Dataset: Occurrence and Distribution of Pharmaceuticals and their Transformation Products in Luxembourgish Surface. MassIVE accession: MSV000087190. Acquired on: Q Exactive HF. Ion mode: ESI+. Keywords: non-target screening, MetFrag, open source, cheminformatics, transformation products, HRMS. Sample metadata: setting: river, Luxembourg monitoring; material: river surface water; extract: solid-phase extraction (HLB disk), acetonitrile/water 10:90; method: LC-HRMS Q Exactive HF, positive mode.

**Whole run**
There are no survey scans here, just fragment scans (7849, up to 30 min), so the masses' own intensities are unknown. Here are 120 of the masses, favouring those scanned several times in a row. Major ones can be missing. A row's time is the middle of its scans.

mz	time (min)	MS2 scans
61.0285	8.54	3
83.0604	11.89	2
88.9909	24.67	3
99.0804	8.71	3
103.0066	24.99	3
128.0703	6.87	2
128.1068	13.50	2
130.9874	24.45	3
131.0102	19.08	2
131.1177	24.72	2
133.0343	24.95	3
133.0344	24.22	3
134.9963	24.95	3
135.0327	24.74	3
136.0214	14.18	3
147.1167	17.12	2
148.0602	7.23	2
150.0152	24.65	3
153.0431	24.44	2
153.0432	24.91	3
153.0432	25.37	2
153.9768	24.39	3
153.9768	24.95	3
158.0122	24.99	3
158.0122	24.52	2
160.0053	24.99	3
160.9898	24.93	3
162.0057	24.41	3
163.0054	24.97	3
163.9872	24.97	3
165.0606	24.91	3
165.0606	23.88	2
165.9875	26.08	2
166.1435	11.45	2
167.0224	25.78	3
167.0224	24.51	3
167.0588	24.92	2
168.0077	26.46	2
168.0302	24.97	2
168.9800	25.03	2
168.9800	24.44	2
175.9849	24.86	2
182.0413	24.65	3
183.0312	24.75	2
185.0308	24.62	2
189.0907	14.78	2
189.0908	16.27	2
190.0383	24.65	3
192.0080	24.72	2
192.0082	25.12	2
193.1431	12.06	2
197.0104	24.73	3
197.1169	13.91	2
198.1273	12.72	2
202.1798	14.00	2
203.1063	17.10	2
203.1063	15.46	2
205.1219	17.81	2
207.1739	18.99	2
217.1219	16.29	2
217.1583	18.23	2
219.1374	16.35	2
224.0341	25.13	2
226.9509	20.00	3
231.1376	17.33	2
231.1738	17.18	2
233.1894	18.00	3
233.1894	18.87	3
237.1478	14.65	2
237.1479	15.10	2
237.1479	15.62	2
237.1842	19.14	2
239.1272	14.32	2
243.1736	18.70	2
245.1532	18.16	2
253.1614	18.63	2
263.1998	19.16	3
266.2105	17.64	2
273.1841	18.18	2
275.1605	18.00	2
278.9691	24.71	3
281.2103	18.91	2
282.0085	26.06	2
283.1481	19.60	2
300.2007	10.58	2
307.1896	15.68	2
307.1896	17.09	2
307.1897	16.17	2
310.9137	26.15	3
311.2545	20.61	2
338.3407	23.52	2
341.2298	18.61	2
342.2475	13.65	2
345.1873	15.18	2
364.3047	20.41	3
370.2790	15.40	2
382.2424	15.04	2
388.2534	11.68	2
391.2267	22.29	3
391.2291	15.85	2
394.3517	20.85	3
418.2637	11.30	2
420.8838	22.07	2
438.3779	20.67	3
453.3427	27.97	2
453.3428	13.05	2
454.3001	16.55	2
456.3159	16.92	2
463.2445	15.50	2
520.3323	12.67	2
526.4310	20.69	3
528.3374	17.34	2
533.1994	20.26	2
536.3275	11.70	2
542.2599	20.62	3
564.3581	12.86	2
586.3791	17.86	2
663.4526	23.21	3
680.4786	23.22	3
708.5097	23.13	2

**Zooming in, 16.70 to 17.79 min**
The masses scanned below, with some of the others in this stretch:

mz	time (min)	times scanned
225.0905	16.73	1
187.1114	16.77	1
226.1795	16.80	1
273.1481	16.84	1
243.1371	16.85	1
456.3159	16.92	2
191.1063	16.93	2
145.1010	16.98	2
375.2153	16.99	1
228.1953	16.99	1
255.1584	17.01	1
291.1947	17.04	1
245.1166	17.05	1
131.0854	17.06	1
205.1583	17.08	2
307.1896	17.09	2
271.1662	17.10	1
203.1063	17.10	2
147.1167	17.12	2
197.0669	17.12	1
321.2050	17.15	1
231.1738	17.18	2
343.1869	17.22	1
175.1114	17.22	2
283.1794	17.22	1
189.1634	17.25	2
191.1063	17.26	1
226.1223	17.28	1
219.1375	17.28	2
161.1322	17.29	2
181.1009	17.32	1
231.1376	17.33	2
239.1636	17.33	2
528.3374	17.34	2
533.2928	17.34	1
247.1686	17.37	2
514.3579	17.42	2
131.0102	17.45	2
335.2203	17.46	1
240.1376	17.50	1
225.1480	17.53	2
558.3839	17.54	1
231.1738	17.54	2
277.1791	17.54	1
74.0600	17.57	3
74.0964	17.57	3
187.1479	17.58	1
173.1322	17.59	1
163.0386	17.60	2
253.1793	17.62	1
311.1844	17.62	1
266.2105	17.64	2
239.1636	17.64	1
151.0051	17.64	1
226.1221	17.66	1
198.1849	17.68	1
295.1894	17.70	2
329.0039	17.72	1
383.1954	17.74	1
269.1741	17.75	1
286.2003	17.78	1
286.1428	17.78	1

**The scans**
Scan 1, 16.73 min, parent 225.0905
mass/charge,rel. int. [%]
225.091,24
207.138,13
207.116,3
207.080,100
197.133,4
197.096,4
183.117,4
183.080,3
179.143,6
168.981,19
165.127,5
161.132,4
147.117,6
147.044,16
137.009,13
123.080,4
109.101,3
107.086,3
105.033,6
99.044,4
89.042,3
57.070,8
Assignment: C15H13O2+; most likely C15H12O2 as [M+H]+. No structure assigned.
Peak formulas, by exact mass: m/z 99.044 C5H7O2+; m/z 105.033 C7H5O+; m/z 147.044 C9H7O2+ (loss of C6H6); m/z 207.080 C15H11O+ (loss of H2O); m/z 225.091 C15H13O2+ (precursor)

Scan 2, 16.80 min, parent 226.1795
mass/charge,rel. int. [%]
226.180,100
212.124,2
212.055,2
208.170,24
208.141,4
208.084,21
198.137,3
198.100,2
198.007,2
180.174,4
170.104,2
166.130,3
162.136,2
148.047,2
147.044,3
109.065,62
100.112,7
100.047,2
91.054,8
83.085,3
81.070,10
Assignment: C13H24NO2+; most likely C13H23NO2 as [M+H]+. No structure assigned.
Peak formulas, by exact mass: m/z 81.070 C6H9+; m/z 83.085 C6H11+; m/z 91.054 C7H7+; m/z 100.112 C6H14N+; m/z 109.065 C7H9O+; m/z 180.174 C12H22N+ (loss of CH2O2); m/z 208.170 C13H22NO+ (loss of H2O); m/z 226.180 C13H24NO2+ (precursor)

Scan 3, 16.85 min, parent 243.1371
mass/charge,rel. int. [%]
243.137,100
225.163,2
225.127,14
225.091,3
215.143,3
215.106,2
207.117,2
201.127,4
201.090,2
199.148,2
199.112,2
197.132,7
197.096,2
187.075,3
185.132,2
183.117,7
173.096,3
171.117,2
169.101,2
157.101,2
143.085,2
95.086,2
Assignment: The ion is C16H19O2+.
Peak formulas, by exact mass: m/z 95.086 C7H11+; m/z 143.085 C11H11+; m/z 157.101 C12H13+ (loss of C4H6O2); m/z 169.101 C13H13+ (loss of C3H6O2); m/z 171.117 C13H15+ (loss of C3H4O2); m/z 173.096 C12H13O+ (loss of C4H6O); m/z 183.117 C14H15+ (loss of C2H4O2); m/z 185.132 C14H17+ (loss of C2H2O2); m/z 187.075 C12H11O2+ (loss of C4H8); m/z 197.096 C14H13O+ (loss of C2H6O); m/z 197.132 C15H17+ (loss of CH2O2); m/z 199.112 C14H15O+ (loss of C2H4O); m/z 199.148 C15H19+ (loss of CO2); m/z 201.090 C13H13O2+ (loss of C3H6); m/z 201.127 C14H17O+ (loss of C2H2O); m/z 207.117 C16H15+ (loss of 2 H2O); m/z 215.106 C14H15O2+ (loss of C2H4); m/z 215.143 C15H19O+ (loss of CO); m/z 225.127 C16H17O+ (loss of H2O); m/z 243.137 C16H19O2+ (precursor)

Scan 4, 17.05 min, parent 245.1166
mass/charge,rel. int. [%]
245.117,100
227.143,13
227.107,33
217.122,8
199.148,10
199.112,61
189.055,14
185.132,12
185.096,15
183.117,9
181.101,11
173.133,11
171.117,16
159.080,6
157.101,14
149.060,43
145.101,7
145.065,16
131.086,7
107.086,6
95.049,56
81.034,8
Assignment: The ion is C15H17O3+.
Peak formulas, by exact mass: m/z 81.034 C5H5O+; m/z 95.049 C6H7O+; m/z 107.086 C8H11+; m/z 131.086 C10H11+; m/z 145.065 C10H9O+; m/z 145.101 C11H13+; m/z 149.060 C9H9O2+ (loss of C6H8O); m/z 157.101 C12H13+ (loss of C3H4O3); m/z 159.080 C11H11O+ (loss of C4H6O2); m/z 171.117 C13H15+ (loss of C2H2O3); m/z 173.133 C13H17+ (loss of C2O3); m/z 181.101 C14H13+ (loss of CH2O2 + H2O); m/z 183.117 C14H15+ (loss of CH2O3); m/z 185.096 C13H13O+ (loss of C2H4O2); m/z 189.055 C11H9O3+ (loss of C4H8); m/z 199.112 C14H15O+ (loss of CH2O2); m/z 217.122 C14H17O2+ (loss of CO); m/z 227.107 C15H15O2+ (loss of H2O); m/z 245.117 C15H17O3+ (precursor)

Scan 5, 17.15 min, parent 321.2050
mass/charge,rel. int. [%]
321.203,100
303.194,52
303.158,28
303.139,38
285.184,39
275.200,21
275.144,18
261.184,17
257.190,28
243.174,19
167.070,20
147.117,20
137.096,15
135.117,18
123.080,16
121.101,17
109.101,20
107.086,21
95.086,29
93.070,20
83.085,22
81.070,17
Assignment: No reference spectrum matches. No formula scored well. Mass differences fit H2O to 303.194, 2 H2O to 285.184, CH2O2 to 275.200, CH2O2 + H2O to 257.190. Low-mass fragments fit 147.117 C11H15+, 135.117 C10H15+, 121.101 C9H13+, 109.101 C8H13+, 107.086 C8H11+, 95.086 C7H11+, 93.070 C7H9+, 83.085 C6H11+, 81.070 C6H9+.

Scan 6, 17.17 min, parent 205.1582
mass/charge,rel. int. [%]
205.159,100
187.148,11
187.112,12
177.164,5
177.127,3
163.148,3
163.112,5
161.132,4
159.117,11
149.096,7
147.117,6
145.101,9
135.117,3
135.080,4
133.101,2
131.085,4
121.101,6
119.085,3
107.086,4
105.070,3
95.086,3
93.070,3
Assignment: The ion is C14H21O+.
Peak formulas, by exact mass: m/z 93.070 C7H9+; m/z 95.086 C7H11+; m/z 105.070 C8H9+; m/z 107.086 C8H11+ (loss of C6H10O); m/z 119.085 C9H11+ (loss of C5H10O); m/z 121.101 C9H13+ (loss of C5H8O); m/z 131.085 C10H11+ (loss of C4H10O); m/z 133.101 C10H13+ (loss of C4H8O); m/z 135.080 C9H11O+ (loss of C5H10); m/z 135.117 C10H15+ (loss of C4H6O); m/z 145.101 C11H13+ (loss of C3H8O); m/z 147.117 C11H15+ (loss of C3H6O); m/z 149.096 C10H13O+ (loss of C4H8); m/z 159.117 C12H15+ (loss of C2H6O); m/z 161.132 C12H17+ (loss of C2H4O); m/z 163.112 C11H15O+ (loss of C3H6); m/z 163.148 C12H19+ (loss of C2H2O); m/z 177.127 C12H17O+ (loss of C2H4); m/z 177.164 C13H21+ (loss of CO); m/z 187.148 C14H19+ (loss of H2O); m/z 205.159 C14H21O+ (precursor)

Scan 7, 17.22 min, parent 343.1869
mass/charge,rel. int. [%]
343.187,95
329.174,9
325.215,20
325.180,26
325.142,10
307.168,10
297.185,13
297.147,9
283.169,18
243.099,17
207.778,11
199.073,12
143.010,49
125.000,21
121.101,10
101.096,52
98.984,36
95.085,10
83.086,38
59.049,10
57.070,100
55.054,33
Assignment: The ion is C19H28NaO4+. This ion alone may not settle the call.
Peak formulas, by exact mass: m/z 55.054 C4H7+; m/z 57.070 C4H9+; m/z 59.049 C3H7O+; m/z 83.086 C6H11+; m/z 95.085 C7H11+; m/z 101.096 C6H13O+; m/z 121.101 C9H13+; m/z 143.010 C7H4NaO2+; m/z 199.073 C11H12NaO2+; m/z 243.099 C13H16NaO3+; m/z 283.169 C19H23O2+; m/z 297.147 C17H22NaO3+ (loss of C2H6O); m/z 329.174 C18H26NaO4+ (loss of CH2); m/z 343.187 C19H28NaO4+ (precursor)

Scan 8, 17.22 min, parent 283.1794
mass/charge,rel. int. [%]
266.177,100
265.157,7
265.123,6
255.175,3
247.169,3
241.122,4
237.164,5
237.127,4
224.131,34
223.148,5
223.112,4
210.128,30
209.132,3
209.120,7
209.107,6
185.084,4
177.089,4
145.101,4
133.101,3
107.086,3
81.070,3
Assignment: C18H23N2O+; most likely C18H22N2O as [M+H]+. No structure assigned.
Peak formulas, by exact mass: m/z 209.107 C14H13N2+ (loss of C4H10O); m/z 210.128 C15H16N+ (loss of C3H7NO); m/z 223.148 C17H19+ (loss of CH4N2O); m/z 224.131 C15H16N2+•; m/z 237.127 C17H17O+ (loss of CH6N2); m/z 266.177 C18H22N2+•
Chance of each structure for C18H22N2O [M+H]+: C=C1c2[nH]c3ccccc3c2C2C(CC)C1CC[N+]2(C)[O-], p=0.14; none of these, p=0.86

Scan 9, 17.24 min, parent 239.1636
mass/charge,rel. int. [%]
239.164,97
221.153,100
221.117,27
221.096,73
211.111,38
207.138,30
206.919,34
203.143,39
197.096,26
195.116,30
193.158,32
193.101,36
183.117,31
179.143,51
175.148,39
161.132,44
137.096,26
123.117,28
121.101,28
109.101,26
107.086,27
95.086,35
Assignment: The ion is C14H23O3+.
Peak formulas, by exact mass: m/z 95.086 C7H11+; m/z 107.086 C8H11+; m/z 109.101 C8H13+; m/z 121.101 C9H13+; m/z 123.117 C9H15+; m/z 137.096 C9H13O+; m/z 161.132 C12H17+ (loss of C2H6O3); m/z 175.148 C13H19+ (loss of CH2O2 + H2O); m/z 179.143 C12H19O+ (loss of C2H4O2); m/z 193.158 C13H21O+ (loss of CH2O2); m/z 203.143 C14H19O+ (loss of 2 H2O); m/z 207.138 C13H19O2+ (loss of CH4O); m/z 221.153 C14H21O2+ (loss of H2O); m/z 239.164 C14H23O3+ (precursor)

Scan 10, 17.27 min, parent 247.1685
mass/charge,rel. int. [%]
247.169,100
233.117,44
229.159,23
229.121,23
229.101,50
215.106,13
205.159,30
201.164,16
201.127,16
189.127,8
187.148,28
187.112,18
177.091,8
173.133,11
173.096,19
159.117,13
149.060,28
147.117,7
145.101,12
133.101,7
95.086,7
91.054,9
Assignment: The ion is C16H23O2+.
Peak formulas, by exact mass: m/z 91.054 C7H7+; m/z 95.086 C7H11+; m/z 133.101 C10H13+; m/z 145.101 C11H13+; m/z 147.117 C11H15+; m/z 149.060 C9H9O2+ (loss of C7H14); m/z 159.117 C12H15+ (loss of C4H8O2); m/z 173.096 C12H13O+ (loss of C4H10O); m/z 173.133 C13H17+ (loss of C3H6O2); m/z 177.091 C11H13O2+ (loss of C5H10); m/z 187.112 C13H15O+ (loss of C3H8O); m/z 187.148 C14H19+ (loss of C2H4O2); m/z 189.127 C13H17O+ (loss of C3H6O); m/z 201.127 C14H17O+ (loss of C2H6O); m/z 201.164 C15H21+ (loss of CH2O2); m/z 205.159 C14H21O+ (loss of C2H2O); m/z 229.159 C16H21O+ (loss of H2O); m/z 247.169 C16H23O2+ (precursor)

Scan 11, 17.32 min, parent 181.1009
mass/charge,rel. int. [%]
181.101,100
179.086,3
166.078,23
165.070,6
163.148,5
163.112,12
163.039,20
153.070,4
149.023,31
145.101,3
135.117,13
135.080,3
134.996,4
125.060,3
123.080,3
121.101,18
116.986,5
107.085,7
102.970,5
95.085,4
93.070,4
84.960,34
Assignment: Tentative composition C14H13+. The call may need more than this one scan.

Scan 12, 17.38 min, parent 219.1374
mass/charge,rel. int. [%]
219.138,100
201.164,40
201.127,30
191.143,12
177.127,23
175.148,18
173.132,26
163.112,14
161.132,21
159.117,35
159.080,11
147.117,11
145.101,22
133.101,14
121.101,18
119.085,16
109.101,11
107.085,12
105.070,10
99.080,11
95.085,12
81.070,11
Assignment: The ion is C14H19O2+.
Peak formulas, by exact mass: m/z 81.070 C6H9+; m/z 95.085 C7H11+; m/z 99.080 C6H11O+; m/z 105.070 C8H9+; m/z 107.085 C8H11+; m/z 109.101 C8H13+; m/z 119.085 C9H11+; m/z 121.101 C9H13+ (loss of C5H6O2); m/z 133.101 C10H13+ (loss of C4H6O2); m/z 145.101 C11H13+ (loss of C3H6O2); m/z 147.117 C11H15+ (loss of C3H4O2); m/z 159.080 C11H11O+ (loss of C3H8O); m/z 159.117 C12H15+ (loss of C2H4O2); m/z 161.132 C12H17+ (loss of C2H2O2); m/z 163.112 C11H15O+ (loss of C3H4O); m/z 173.132 C13H17+ (loss of CH2O2); m/z 175.148 C13H19+ (loss of CO2); m/z 177.127 C12H17O+ (loss of C2H2O); m/z 191.143 C13H19O+ (loss of CO); m/z 201.127 C14H17O+ (loss of H2O); m/z 219.138 C14H19O2+ (precursor)

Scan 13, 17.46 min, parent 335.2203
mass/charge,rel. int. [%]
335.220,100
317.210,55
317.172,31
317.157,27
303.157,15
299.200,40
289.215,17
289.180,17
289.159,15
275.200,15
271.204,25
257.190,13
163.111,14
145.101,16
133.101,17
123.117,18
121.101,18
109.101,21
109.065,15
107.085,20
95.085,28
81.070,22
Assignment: The ion is C20H31O4+.
Peak formulas, by exact mass: m/z 81.070 C6H9+; m/z 95.085 C7H11+; m/z 107.085 C8H11+; m/z 109.065 C7H9O+; m/z 109.101 C8H13+; m/z 121.101 C9H13+; m/z 123.117 C9H15+; m/z 133.101 C10H13+; m/z 145.101 C11H13+; m/z 163.111 C11H15O+; m/z 257.190 C18H25O+ (loss of C2H6O3); m/z 271.204 C19H27O+ (loss of CH2O2 + H2O); m/z 275.200 C18H27O2+ (loss of C2H4O2); m/z 289.180 C18H25O3+ (loss of C2H6O); m/z 289.215 C19H29O2+ (loss of CH2O2); m/z 299.200 C20H27O2+ (loss of 2 H2O); m/z 317.210 C20H29O3+ (loss of H2O); m/z 335.220 C20H31O4+ (precursor)

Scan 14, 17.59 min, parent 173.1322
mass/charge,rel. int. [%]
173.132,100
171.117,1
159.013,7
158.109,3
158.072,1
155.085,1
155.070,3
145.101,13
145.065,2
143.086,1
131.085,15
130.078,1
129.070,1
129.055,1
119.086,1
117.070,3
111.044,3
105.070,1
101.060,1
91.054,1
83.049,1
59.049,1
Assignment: Tentative composition C13H17+.
Peak formulas, by exact mass: m/z 91.054 C7H7+ (loss of C6H10); m/z 105.070 C8H9+ (loss of C5H8); m/z 117.070 C9H9+ (loss of C4H8); m/z 119.086 C9H11+ (loss of C4H6); m/z 129.070 C10H9+ (loss of C3H8); m/z 131.085 C10H11+ (loss of C3H6); m/z 143.086 C11H11+ (loss of C2H6); m/z 145.101 C11H13+ (loss of C2H4); m/z 158.109 C12H14+•; m/z 173.132 C13H17+ (precursor)
Chance of each structure: 1,1,6-Trimethyl-1,2-dihydronaphthalene, Cc1ccc2c(c1)C=CCC2(C)C as [M+H]+, p=0.09; 4,6,7-trimethyl-1,2,3,4-tetrahydronaphthalen-1-ol, Cc1cc2c(cc1C)C(O)CCC2C as [M+H-H2O]+, p=0.04; none of these, p=0.87

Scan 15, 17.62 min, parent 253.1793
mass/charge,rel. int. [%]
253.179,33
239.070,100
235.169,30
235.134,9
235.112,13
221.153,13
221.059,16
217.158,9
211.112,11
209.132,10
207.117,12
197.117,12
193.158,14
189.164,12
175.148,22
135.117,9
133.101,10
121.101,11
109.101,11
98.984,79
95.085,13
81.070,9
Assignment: The ion is C15H25O3+. A better scan would help confirm this.

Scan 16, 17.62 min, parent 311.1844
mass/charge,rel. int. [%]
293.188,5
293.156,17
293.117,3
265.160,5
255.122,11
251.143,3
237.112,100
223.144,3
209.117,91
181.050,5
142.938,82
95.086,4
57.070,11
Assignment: C17H27O5+; most likely C17H26O5 as [M+H]+. No structure assigned. A better scan would help confirm this.
Peak formulas, by exact mass: m/z 57.070 C4H9+; m/z 181.050 C9H9O4+; m/z 209.117 C12H17O3+; m/z 237.112 C13H17O4+ (loss of C4H10O); m/z 255.122 C13H19O5+ (loss of C4H8)

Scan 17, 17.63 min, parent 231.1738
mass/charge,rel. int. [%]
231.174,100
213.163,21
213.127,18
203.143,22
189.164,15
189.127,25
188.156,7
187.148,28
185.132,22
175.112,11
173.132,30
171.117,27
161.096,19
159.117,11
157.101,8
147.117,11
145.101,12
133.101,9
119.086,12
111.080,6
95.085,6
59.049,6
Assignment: The ion is C16H23O+.
Peak formulas, by exact mass: m/z 59.049 C3H7O+; m/z 95.085 C7H11+; m/z 111.080 C7H11O+; m/z 119.086 C9H11+; m/z 133.101 C10H13+ (loss of C6H10O); m/z 145.101 C11H13+ (loss of C5H10O); m/z 147.117 C11H15+ (loss of C5H8O); m/z 157.101 C12H13+ (loss of C4H10O); m/z 159.117 C12H15+ (loss of C4H8O); m/z 161.096 C11H13O+ (loss of C5H10); m/z 171.117 C13H15+ (loss of C3H8O); m/z 173.132 C13H17+ (loss of C3H6O); m/z 175.112 C12H15O+ (loss of C4H8); m/z 185.132 C14H17+ (loss of C2H6O); m/z 187.148 C14H19+ (loss of C2H4O); m/z 188.156 C14H20+•; m/z 189.127 C13H17O+ (loss of C3H6); m/z 189.164 C14H21+ (loss of C2H2O); m/z 203.143 C14H19O+ (loss of C2H4); m/z 213.163 C16H21+ (loss of H2O); m/z 231.174 C16H23O+ (precursor)

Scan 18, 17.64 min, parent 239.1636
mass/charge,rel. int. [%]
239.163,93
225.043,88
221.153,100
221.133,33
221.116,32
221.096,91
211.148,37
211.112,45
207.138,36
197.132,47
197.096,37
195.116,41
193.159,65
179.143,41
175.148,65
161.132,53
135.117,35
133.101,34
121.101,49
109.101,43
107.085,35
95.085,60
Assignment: The ion is C14H23O3+.
Peak formulas, by exact mass: m/z 95.085 C7H11+; m/z 107.085 C8H11+; m/z 109.101 C8H13+; m/z 121.101 C9H13+; m/z 133.101 C10H13+; m/z 135.117 C10H15+; m/z 161.132 C12H17+ (loss of C2H6O3); m/z 175.148 C13H19+ (loss of CH2O2 + H2O); m/z 179.143 C12H19O+ (loss of C2H4O2); m/z 193.159 C13H21O+ (loss of CH2O2); m/z 207.138 C13H19O2+ (loss of CH4O); m/z 221.153 C14H21O2+ (loss of H2O); m/z 239.163 C14H23O3+ (precursor)

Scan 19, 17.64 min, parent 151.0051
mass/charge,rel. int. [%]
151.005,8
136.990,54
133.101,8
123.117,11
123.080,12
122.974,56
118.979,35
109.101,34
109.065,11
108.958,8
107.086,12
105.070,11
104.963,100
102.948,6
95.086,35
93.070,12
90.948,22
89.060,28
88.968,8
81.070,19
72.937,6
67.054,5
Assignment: Likely inorganic or metal-containing ion.

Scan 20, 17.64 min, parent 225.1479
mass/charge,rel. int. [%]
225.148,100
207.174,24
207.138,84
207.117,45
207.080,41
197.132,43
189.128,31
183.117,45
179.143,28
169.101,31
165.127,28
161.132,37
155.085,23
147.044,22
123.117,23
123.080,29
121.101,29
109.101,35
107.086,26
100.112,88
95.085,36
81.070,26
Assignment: C13H21O3+; most likely C13H20O3 as [M+H]+. No structure assigned.
Peak formulas, by exact mass: m/z 81.070 C6H9+; m/z 95.085 C7H11+; m/z 107.086 C8H11+; m/z 109.101 C8H13+; m/z 121.101 C9H13+; m/z 123.080 C8H11O+; m/z 123.117 C9H15+; m/z 155.085 C12H11+; m/z 161.132 C12H17+ (loss of CH2O2 + H2O); m/z 165.127 C11H17O+ (loss of C2H4O2); m/z 179.143 C12H19O+ (loss of CH2O2); m/z 189.128 C13H17O+ (loss of 2 H2O); m/z 207.138 C13H19O2+ (loss of H2O); m/z 225.148 C13H21O3+ (precursor)

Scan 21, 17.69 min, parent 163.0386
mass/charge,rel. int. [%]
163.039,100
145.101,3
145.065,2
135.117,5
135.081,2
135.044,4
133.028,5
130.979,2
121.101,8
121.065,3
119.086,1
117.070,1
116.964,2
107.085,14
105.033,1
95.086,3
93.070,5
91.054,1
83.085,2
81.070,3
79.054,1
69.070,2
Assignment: The ion is C9H7O3+.

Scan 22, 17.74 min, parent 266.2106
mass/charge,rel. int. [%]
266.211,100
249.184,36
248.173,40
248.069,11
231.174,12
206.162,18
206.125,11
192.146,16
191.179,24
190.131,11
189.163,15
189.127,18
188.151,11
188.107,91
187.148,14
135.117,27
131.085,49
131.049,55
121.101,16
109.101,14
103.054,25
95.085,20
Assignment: Tentative composition C16H28NO2+.
Peak formulas, by exact mass: m/z 95.085 C7H11+; m/z 103.054 C8H7+; m/z 109.101 C8H13+; m/z 121.101 C9H13+; m/z 131.049 C9H7O+; m/z 131.085 C10H11+; m/z 135.117 C10H15+; m/z 187.148 C14H19+; m/z 189.127 C13H17O+; m/z 189.163 C14H21+ (loss of C2H7NO2); m/z 191.179 C14H23+ (loss of C2H5NO2); m/z 231.174 C16H23O+ (loss of H2O + NH3); m/z 249.184 C16H25O2+ (loss of NH3); m/z 266.211 C16H28NO2+ (precursor)

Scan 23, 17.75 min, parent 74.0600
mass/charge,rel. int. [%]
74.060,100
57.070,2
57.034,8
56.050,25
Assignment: C3H8NO+; most likely C3H7NO as [M+H]+. No structure assigned.
Peak formulas, by exact mass: m/z 56.050 C3H6N+ (loss of H2O); m/z 57.034 C3H5O+ (loss of NH3); m/z 74.060 C3H8NO+ (precursor)
Chance of each structure for C3H7NO [M+H]+: Aminoacetone, CC(=O)CN, p=0.16; none of these, p=0.84

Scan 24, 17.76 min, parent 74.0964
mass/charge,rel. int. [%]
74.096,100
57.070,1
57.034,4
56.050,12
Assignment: Tentative composition C4H12N+.

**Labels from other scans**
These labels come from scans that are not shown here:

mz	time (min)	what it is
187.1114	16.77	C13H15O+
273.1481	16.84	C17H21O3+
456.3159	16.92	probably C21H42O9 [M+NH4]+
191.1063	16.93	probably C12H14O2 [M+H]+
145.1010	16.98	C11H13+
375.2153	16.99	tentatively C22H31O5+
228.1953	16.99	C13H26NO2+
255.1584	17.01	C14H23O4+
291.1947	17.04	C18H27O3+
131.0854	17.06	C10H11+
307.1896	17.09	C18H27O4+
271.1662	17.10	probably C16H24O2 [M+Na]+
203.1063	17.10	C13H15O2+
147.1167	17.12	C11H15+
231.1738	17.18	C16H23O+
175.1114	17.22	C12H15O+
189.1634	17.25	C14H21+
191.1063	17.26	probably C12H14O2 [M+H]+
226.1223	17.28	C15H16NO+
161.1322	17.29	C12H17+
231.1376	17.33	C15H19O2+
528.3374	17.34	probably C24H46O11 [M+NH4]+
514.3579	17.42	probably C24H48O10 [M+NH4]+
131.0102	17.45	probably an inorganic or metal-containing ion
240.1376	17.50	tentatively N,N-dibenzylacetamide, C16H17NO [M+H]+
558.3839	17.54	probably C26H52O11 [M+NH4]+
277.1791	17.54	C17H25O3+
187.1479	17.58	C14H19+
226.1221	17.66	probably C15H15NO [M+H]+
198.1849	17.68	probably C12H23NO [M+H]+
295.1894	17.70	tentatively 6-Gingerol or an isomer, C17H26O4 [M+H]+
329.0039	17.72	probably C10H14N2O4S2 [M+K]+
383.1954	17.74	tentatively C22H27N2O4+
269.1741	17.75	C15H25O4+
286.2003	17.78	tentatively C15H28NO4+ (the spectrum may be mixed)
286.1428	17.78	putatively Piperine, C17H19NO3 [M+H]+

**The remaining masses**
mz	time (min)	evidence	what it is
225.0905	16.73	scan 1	probably C15H12O2 [M+H]+
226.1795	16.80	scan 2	probably C13H23NO2 [M+H]+
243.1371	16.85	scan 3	C16H19O2+
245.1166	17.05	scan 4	C15H17O3+
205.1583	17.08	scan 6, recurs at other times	C14H21O+ (perhaps background, or a peak's tail)
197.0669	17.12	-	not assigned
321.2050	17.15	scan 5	not assigned
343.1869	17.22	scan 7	probably C19H28NaO4+
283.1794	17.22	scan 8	probably C18H22N2O [M+H]+
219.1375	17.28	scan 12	C14H19O2+
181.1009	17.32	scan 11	tentatively C14H13+
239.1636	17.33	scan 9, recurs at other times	C14H23O3+ (perhaps background, or a peak's tail)
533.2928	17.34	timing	probably [M+Na]+ of the molecule that gives 528.3374 (C24H46O11)
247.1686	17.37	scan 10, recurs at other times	C16H23O2+ (perhaps background, or a peak's tail)
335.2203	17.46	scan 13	C20H31O4+
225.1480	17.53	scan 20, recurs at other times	probably C13H20O3 [M+H]+ (perhaps background, or a peak's tail)
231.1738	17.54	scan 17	C16H23O+
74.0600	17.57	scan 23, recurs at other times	probably C3H7NO [M+H]+ (perhaps background, or a peak's tail)
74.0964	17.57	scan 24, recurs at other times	tentatively C4H12N+ (perhaps background, or a peak's tail)
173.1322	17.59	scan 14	tentatively C13H17+
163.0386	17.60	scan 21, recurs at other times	probably C9H7O3+ (perhaps background, or a peak's tail)
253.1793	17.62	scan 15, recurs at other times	probably C15H25O3+ (perhaps background, or a peak's tail)
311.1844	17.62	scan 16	probably C17H26O5 [M+H]+
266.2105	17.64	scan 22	tentatively C16H28NO2+
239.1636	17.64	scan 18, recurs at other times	C14H23O3+ (perhaps background, or a peak's tail)
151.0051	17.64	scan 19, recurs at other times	probably an inorganic or metal-containing ion (perhaps background, or a peak's tail)

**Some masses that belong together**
- At 17.34 min, 2 masses probably come from one molecule, C24H46O11: 528.3374 [M+NH4]+ and 533.2928 [M+Na]+.